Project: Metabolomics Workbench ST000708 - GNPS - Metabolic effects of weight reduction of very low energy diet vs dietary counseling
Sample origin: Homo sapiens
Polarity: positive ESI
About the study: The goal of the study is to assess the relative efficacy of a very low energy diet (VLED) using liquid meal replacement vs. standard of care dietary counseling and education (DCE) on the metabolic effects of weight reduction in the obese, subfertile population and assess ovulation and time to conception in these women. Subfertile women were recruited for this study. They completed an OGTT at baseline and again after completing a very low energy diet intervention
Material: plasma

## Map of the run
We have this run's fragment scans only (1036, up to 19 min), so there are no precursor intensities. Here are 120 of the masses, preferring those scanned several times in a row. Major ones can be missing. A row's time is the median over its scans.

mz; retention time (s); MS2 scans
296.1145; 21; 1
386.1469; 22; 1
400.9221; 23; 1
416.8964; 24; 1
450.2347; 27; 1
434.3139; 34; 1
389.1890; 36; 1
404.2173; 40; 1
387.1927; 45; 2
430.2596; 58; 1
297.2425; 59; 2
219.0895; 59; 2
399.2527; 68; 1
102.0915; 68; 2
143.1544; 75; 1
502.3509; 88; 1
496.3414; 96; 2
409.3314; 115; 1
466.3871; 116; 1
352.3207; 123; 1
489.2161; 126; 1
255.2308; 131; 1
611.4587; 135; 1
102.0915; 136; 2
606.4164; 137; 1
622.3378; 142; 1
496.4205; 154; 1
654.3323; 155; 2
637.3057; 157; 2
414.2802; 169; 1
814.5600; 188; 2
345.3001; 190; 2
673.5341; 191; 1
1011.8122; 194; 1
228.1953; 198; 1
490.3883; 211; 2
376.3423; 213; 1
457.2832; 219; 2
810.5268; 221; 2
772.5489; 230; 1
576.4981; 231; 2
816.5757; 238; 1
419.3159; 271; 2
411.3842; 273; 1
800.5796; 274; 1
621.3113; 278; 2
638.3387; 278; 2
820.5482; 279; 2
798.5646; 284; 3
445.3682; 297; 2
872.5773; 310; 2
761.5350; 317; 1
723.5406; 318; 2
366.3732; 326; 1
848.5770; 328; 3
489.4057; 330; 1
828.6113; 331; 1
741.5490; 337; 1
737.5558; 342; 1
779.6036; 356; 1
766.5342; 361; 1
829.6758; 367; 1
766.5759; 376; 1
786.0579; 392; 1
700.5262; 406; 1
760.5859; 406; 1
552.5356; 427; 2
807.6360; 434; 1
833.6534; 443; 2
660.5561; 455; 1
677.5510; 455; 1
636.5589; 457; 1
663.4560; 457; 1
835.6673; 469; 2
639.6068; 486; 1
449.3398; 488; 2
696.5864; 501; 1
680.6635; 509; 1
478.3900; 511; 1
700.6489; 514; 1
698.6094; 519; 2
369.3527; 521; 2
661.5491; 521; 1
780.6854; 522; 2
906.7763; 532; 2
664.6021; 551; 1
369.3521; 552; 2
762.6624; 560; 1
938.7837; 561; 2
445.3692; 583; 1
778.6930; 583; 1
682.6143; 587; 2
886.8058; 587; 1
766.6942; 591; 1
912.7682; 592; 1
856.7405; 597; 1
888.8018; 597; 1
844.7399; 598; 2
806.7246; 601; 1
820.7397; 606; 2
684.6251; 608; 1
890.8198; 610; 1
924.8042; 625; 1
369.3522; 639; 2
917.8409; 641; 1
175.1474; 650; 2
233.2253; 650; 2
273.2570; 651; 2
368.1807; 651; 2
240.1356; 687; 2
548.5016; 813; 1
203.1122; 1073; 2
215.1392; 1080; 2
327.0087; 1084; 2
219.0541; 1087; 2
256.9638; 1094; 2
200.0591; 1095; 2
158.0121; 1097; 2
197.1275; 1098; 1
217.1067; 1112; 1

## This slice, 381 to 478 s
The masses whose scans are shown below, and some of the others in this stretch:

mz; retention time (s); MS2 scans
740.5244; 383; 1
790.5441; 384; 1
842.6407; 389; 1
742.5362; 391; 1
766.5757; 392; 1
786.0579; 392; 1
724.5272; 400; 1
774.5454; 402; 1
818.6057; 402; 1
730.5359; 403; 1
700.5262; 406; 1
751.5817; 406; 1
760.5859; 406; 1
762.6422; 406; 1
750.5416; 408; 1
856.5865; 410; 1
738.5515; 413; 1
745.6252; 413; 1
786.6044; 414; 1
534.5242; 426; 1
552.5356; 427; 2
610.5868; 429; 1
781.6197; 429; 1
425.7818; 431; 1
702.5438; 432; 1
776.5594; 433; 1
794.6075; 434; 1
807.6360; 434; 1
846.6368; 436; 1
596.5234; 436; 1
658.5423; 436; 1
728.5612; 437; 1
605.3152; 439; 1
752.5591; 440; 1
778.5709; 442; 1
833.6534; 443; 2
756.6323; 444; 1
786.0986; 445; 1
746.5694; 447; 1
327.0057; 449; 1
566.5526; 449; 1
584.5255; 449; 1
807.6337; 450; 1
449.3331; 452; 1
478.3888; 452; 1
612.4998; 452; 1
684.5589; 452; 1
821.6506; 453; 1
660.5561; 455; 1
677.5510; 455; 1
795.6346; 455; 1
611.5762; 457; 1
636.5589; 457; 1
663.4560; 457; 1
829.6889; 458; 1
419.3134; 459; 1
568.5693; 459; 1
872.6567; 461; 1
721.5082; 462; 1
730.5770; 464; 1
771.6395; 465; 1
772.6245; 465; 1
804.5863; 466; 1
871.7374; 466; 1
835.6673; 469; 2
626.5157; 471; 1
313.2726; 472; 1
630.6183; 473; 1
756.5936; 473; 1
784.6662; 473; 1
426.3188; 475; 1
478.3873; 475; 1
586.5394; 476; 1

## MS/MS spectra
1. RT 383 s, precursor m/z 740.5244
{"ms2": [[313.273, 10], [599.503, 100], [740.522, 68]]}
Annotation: Ion formula C41H75NO8P+; adduct and structure open. Likely class: Glycerophospholipids.
Fragment ions:
313.273 C19H37O3+
599.503 C39H67O4+
740.522 precursor

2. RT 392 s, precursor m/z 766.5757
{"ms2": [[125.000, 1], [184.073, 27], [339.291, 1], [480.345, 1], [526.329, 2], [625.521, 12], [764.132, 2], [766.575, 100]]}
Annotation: Level 3: PC O-36:5 | C44H80NO7P | [M+H]+.
Fragment ions:
184.073 C5H15NO4P+
526.329 C28H49NO6P+
625.521 C41H69O4+
766.575 precursor

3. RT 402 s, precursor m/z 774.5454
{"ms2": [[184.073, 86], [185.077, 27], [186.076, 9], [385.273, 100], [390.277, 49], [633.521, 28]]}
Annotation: Ion formula C45H77NO7P+; adduct and structure open. Likely class: Glycerophospholipids.
Fragment ions:
184.073 C5H15NO4P+

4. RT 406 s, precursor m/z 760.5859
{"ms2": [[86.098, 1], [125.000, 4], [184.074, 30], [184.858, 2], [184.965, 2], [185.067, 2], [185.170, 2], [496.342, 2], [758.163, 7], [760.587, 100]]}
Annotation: PC 34:1, C42H82NO8P, [M+H]+; phosphatidylcholine by its class-specific fragments. Sum composition; the individual chains are not resolved.
Fragment ions:
125.000 C2H6O4P+
184.074 C5H15NO4P+
496.342 C24H51NO7P+
760.587 precursor

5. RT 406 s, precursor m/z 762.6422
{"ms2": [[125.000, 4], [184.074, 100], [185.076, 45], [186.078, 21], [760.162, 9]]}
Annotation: Lipid: PC O-35:0 (C43H88NO7P, [M+H]+).
Fragment ions:
125.000 C2H6O4P+
184.074 C5H15NO4P+

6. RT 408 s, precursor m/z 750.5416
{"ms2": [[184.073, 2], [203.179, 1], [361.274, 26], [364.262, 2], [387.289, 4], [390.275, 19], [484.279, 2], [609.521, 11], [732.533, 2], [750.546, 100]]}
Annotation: Ion formula C43H77NO7P+; adduct and structure open. Likely class: Glycerophospholipids.
Fragment ions:
184.073 C5H15NO4P+
203.179 C15H23+
361.274 C23H37O3+
387.289 C25H39O3+
390.275 C20H41NO4P+
484.279 C25H43NO6P+
732.533 C43H75NO6P+ loss of H2O
750.546 precursor

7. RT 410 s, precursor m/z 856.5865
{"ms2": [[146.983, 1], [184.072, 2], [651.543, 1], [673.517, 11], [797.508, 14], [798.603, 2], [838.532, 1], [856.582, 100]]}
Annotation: C48H84NNaO8P+; most likely C48H84NO8P as [M+Na]+. No structure assigned.
Fragment ions:
797.508 C45H75NaO8P+ loss of C3H9N
856.582 precursor

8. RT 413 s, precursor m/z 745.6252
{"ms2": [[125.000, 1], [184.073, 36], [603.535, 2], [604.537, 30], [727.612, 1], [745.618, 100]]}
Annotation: [M+H]+ of SM 37:1;O2, C42H85N2O6P (rule-based lipid annotation).
Fragment ions:
184.073 C5H15NO4P+
745.618 precursor

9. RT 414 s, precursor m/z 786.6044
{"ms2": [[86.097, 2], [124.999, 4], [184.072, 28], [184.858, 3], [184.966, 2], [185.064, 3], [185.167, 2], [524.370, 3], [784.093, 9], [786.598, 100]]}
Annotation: Level 3: PC 36:2 | C44H84NO8P | [M+H]+.
Fragment ions:
86.097 C5H12N+
124.999 C2H6O4P+
524.370 C26H55NO7P+
786.598 precursor

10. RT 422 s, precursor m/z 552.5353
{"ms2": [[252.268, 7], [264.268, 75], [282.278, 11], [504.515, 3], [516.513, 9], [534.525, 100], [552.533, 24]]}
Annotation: Lipid: Cer 18:1;O2/17:0 (C35H69NO3, [M+H]+). Double-bond positions are not determined.
Fragment ions:
252.268 C17H34N+
264.268 C18H34N+
282.278 C18H36NO+
516.513 C35H66NO+ loss of 2 H2O
534.525 C35H68NO2+ loss of H2O
552.533 precursor

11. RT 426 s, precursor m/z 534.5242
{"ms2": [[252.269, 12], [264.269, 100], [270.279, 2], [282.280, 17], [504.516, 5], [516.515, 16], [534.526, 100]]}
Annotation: Comes out with scan 10, and together they fit one molecule, C35H69NO3, as [M+H]+ there and [M+H-H2O]+ here. The ion is then C35H68NO2+.
Fragment ions:
252.269 C17H34N+
264.269 C18H34N+
282.280 C18H36NO+
504.516 C34H66NO+ loss of CH2O
516.515 C35H66NO+ loss of H2O
534.526 precursor

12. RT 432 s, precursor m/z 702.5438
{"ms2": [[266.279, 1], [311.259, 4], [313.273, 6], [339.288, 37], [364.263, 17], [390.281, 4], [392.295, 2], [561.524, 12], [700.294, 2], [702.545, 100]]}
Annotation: C39H77NO7P+; most likely C39H76NO7P as [M+H]+. No structure assigned. Likely class: Glycerophospholipids.
Fragment ions:
311.259 C19H35O3+
313.273 C19H37O3+
339.288 C21H39O3+
392.295 C20H43NO4P+
561.524 C37H69O3+
702.545 precursor

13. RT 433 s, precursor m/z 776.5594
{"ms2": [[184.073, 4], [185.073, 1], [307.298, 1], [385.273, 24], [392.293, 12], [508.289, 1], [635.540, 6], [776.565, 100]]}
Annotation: Formula only (level 4): ion C45H79NO7P+; adduct uncertain.
Fragment ions:
184.073 C5H15NO4P+
635.540 C43H71O3+
776.565 precursor

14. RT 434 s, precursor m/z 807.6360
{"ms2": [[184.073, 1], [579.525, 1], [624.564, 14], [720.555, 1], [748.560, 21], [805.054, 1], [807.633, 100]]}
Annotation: [M+Na]+ of SM 40:2;O2, C45H89N2O6P.
Fragment ions:
748.560 C42H80NNaO6P+ loss of C3H9N
807.633 precursor

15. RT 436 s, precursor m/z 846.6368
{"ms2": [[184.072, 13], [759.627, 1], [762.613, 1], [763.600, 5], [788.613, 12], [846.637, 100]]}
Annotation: ether phosphatidylcholine; PC O-42:7; C50H88NO7P; [M+H]+. Only the total of carbons and double bonds is known.
Fragment ions:
184.072 C5H15NO4P+
763.600 C46H84O6P+ loss of C4H5NO
846.637 precursor

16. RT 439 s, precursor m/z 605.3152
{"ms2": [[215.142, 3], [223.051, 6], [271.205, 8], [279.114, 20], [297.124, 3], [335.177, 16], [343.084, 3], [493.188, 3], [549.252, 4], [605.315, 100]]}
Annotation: C33H50O6P2, [M+H]+: Bis (2,4-di-tert-butylphenyl) pentaerythritol diphosphite or an isomer (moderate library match). CC(C)(C)c1ccc(OP2OCC3(CO2)COP(Oc2ccc(C(C)(C)C)cc2C(C)(C)C)OC3)c(C(C)(C)C)c1.
Fragment ions:
215.142 C15H19O+
223.051 C11H12O3P+
271.205 C19H27O+
279.114 C15H20O3P+
335.177 C19H28O3P+
605.315 precursor

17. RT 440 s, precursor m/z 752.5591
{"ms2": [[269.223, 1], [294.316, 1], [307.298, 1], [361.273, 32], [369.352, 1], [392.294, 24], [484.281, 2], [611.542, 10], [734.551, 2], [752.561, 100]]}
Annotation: [M+H]+ of PE O-38:5, C43H78NO7P.
Fragment ions:
294.316 C20H40N+
361.273 C23H37O3+
369.352 C27H45+
484.281 C25H43NO6P+
611.542 C41H71O3+
734.551 C43H77NO6P+ loss of H2O
752.561 precursor

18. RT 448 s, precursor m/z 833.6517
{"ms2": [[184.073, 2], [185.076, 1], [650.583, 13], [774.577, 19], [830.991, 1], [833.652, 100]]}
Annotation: [M+Na]+ of SM 42:3;O2, C47H91N2O6P.
Fragment ions:
774.577 C44H82NNaO6P+ loss of C3H9N
833.652 precursor

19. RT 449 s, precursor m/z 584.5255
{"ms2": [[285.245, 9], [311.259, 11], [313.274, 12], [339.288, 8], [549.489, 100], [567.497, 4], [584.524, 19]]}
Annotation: C35H70NO5+; most likely C35H66O5 as [M+NH4]+. No structure assigned.
Fragment ions:
311.259 C19H35O3+
313.274 C19H37O3+
339.288 C21H39O3+
549.489 C35H65O4+ loss of H2O + NH3
584.524 precursor

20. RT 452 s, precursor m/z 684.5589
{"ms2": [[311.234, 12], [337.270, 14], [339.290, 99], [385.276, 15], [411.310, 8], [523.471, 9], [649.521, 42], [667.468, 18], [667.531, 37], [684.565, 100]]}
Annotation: diacylglycerol; DG 18:1_22:6; C43H70O5; [M+NH4]+. Chain lengths come from the fragments; sn-positions and double-bond positions are open.
Fragment ions:
339.290 C21H39O3+
385.276 C25H37O3+
411.310 C24H43O5+
523.471 C33H63O4+
649.521 C43H69O4+ loss of H2O + NH3
667.531 C43H71O5+ loss of NH3

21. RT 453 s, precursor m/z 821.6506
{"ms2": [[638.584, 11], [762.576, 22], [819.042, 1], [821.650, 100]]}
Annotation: C46H91N2NaO6P+; most likely C46H91N2O6P as [M+Na]+. No structure assigned. Likely class: Sphingolipids.
Fragment ions:
762.576 C43H82NNaO6P+ loss of C3H9N
821.650 precursor

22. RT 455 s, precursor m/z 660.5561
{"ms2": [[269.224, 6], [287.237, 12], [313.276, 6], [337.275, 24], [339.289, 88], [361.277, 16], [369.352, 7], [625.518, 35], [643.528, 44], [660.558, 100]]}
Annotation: DG 18:1_20:4, C41H70O5, [M+NH4]+; diacylglycerol by its class-specific fragments.
Fragment ions:
287.237 C20H31O+
337.275 C21H37O3+
339.289 C21H39O3+
361.277 C26H35N+•
369.352 C27H45+
625.518 C41H69O4+ loss of H2O + NH3
643.528 C41H71O5+ loss of NH3
660.558 precursor

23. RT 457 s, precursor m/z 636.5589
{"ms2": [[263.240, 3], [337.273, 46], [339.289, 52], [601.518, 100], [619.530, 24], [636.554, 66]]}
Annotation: [M+NH4]+ of DG 18:1_18:2, C39H70O5 (rule-based lipid annotation). Double-bond positions are not determined.
Fragment ions:
337.273 C21H37O3+
339.289 C21H39O3+
601.518 C39H69O4+ loss of H2O + NH3
619.530 C39H71O5+ loss of NH3
636.554 precursor

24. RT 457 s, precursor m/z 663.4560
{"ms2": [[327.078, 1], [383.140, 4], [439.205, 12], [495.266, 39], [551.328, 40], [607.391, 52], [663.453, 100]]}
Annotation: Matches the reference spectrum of Tris(2,4-di-tert-butylphenyl)phosphate. Formula C42H63O4P, ion [M+H]+, structure CC(C)(C)c1ccc(OP(=O)(Oc2ccc(C(C)(C)C)cc2C(C)(C)C)Oc2ccc(C(C)(C)C)cc2C(C)(C)C)c(C(C)(C)C)c1.
Fragment ions:
383.140 C22H24O4P+
439.205 C26H32O4P+
495.266 C30H40O4P+
551.328 C34H48O4P+
607.391 C38H56O4P+ loss of C4H8
663.453 precursor

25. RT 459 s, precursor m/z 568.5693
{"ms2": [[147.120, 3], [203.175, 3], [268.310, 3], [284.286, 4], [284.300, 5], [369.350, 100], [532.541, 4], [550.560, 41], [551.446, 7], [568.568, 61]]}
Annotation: Ion formula C36H74NO3+; adduct and structure open.

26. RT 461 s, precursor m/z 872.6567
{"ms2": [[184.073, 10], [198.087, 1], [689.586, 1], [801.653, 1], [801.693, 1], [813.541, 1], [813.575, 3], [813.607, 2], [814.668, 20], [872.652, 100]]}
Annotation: Best ion formula, uncertain: C50H92NNaO7P+. A better scan would help confirm this.

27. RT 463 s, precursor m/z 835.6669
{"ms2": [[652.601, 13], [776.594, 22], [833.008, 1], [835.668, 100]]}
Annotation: [M+Na]+ of SM 42:2;O2, C47H93N2O6P.
Fragment ions:
776.594 C44H84NNaO6P+ loss of C3H9N
835.668 precursor

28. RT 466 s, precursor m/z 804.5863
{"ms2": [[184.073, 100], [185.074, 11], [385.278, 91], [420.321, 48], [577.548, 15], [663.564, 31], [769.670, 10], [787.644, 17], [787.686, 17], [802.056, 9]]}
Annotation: Best ion formula, uncertain: C47H83NO7P+. Likely class: Glycerophospholipids.
Fragment ions:
184.073 C5H15NO4P+
385.278 C28H35N+•
420.321 C22H47NO4P+

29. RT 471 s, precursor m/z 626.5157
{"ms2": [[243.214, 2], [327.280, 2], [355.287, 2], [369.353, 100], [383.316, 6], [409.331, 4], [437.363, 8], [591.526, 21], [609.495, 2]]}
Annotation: Best ion formula, uncertain: C40H68NO4+.
Fragment ions:
369.353 C27H45+
383.316 C23H43O4+
437.363 C27H49O4+

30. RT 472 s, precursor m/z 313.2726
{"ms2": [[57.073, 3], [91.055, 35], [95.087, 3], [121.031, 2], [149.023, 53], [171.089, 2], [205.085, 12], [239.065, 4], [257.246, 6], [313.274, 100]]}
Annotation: Best ion formula, uncertain: C19H37O3+. May be an in-source fragment.

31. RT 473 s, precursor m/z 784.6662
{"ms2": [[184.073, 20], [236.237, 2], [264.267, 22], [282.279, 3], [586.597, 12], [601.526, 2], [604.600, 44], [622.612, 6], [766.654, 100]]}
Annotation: C46H90NO8+; most likely C46H89NO8 as [M+H]+. No structure assigned. Likely class: Sphingolipids.
Fragment ions:
264.267 C18H34N+
604.600 C40H78NO2+
622.612 C40H80NO3+
766.654 C46H88NO7+ loss of H2O

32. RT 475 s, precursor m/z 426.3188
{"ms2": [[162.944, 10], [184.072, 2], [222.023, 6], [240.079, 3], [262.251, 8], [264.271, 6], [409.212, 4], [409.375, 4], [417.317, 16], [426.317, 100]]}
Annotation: No confident formula. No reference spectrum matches.

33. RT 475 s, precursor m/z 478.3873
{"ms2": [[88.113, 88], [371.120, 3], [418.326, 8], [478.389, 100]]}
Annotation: Best ion formula, uncertain: C29H52NO4+. Likely class: Steroids and steroid derivatives. A better scan would help confirm this.
Fragment ions:
88.113 C5H14N+
478.389 precursor

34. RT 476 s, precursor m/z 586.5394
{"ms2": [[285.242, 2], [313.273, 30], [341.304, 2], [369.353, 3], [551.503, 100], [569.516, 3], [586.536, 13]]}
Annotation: DG 16:0_16:0, C35H68O5, [M+NH4]+; diacylglycerol by its class-specific fragments.
Fragment ions:
313.273 C19H37O3+
551.503 C35H67O4+ loss of H2O + NH3
586.536 precursor

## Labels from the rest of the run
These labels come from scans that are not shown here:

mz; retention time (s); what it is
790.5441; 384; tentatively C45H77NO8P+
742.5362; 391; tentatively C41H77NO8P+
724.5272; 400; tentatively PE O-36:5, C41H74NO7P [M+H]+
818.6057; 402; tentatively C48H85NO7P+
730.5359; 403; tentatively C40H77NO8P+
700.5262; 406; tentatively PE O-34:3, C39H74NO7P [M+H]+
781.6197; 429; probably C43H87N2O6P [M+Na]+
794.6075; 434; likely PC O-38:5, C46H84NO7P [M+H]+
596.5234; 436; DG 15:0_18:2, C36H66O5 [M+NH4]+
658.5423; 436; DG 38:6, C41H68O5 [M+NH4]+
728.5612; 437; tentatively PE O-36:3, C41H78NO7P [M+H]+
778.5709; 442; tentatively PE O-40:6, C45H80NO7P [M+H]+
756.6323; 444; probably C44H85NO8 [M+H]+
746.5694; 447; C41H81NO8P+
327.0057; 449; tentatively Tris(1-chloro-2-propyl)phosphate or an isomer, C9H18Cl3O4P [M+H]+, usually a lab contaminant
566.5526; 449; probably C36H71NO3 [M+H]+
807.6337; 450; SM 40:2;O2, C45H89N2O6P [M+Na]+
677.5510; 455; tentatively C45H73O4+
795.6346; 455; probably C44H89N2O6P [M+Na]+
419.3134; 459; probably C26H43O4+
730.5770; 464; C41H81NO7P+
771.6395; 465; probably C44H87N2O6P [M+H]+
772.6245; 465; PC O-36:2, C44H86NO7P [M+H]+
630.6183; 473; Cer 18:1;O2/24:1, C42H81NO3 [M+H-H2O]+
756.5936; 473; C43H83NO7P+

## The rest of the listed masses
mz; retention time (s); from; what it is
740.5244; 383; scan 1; C41H75NO8P+
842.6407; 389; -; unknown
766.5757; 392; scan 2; PC O-36:5, C44H80NO7P [M+H]+
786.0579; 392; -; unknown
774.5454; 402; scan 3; C45H77NO7P+
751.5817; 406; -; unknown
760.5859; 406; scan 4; PC 34:1, C42H82NO8P [M+H]+
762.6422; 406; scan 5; PC O-35:0, C43H88NO7P [M+H]+
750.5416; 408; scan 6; C43H77NO7P+
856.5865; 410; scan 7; probably C48H84NO8P [M+Na]+
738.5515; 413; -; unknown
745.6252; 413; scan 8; SM 37:1;O2, C42H85N2O6P [M+H]+
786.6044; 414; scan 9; PC 36:2, C44H84NO8P [M+H]+
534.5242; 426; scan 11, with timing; probably [M+H-H2O]+ of the molecule that gives 552.5356 (Cer 18:1;O2/17:0)
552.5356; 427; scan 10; Cer 18:1;O2/17:0, C35H69NO3 [M+H]+
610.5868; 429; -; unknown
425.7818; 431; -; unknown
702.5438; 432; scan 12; probably C39H76NO7P [M+H]+
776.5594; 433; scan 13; C45H79NO7P+
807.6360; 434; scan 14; SM 40:2;O2, C45H89N2O6P [M+Na]+
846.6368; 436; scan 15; PC O-42:7, C50H88NO7P [M+H]+
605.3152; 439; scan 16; tentatively Bis (2,4-di-tert-butylphenyl) pentaerythritol diphosphite or an isomer, C33H50O6P2 [M+H]+, usually a lab contaminant
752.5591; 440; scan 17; PE O-38:5, C43H78NO7P [M+H]+
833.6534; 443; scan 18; SM 42:3;O2, C47H91N2O6P [M+Na]+
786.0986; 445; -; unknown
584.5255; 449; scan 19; probably C35H66O5 [M+NH4]+
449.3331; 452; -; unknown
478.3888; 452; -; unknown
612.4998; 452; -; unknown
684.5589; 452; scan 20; DG 18:1_22:6, C43H70O5 [M+NH4]+
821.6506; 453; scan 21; probably C46H91N2O6P [M+Na]+
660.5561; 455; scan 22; DG 18:1_20:4, C41H70O5 [M+NH4]+
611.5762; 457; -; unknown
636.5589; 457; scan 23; DG 18:1_18:2, C39H70O5 [M+NH4]+
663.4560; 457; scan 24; putatively Tris(2,4-di-tert-butylphenyl)phosphate, C42H63O4P [M+H]+, usually a lab contaminant
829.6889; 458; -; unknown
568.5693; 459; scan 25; probably C36H74NO3+
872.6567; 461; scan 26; tentatively C50H92NNaO7P+
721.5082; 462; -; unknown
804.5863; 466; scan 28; tentatively C47H83NO7P+
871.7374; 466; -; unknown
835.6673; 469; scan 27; SM 42:2;O2, C47H93N2O6P [M+Na]+
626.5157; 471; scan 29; tentatively C40H68NO4+
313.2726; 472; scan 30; tentatively C19H37O3+
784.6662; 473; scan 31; probably C46H89NO8 [M+H]+
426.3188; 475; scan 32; unknown
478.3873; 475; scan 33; tentatively C29H52NO4+
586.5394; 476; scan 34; DG 16:0_16:0, C35H68O5 [M+NH4]+

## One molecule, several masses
- At 427 s, 2 masses probably come from one molecule, Cer 18:1;O2/17:0 (C35H69NO3): 552.5356 [M+H]+ and 534.5242 [M+H-H2O]+.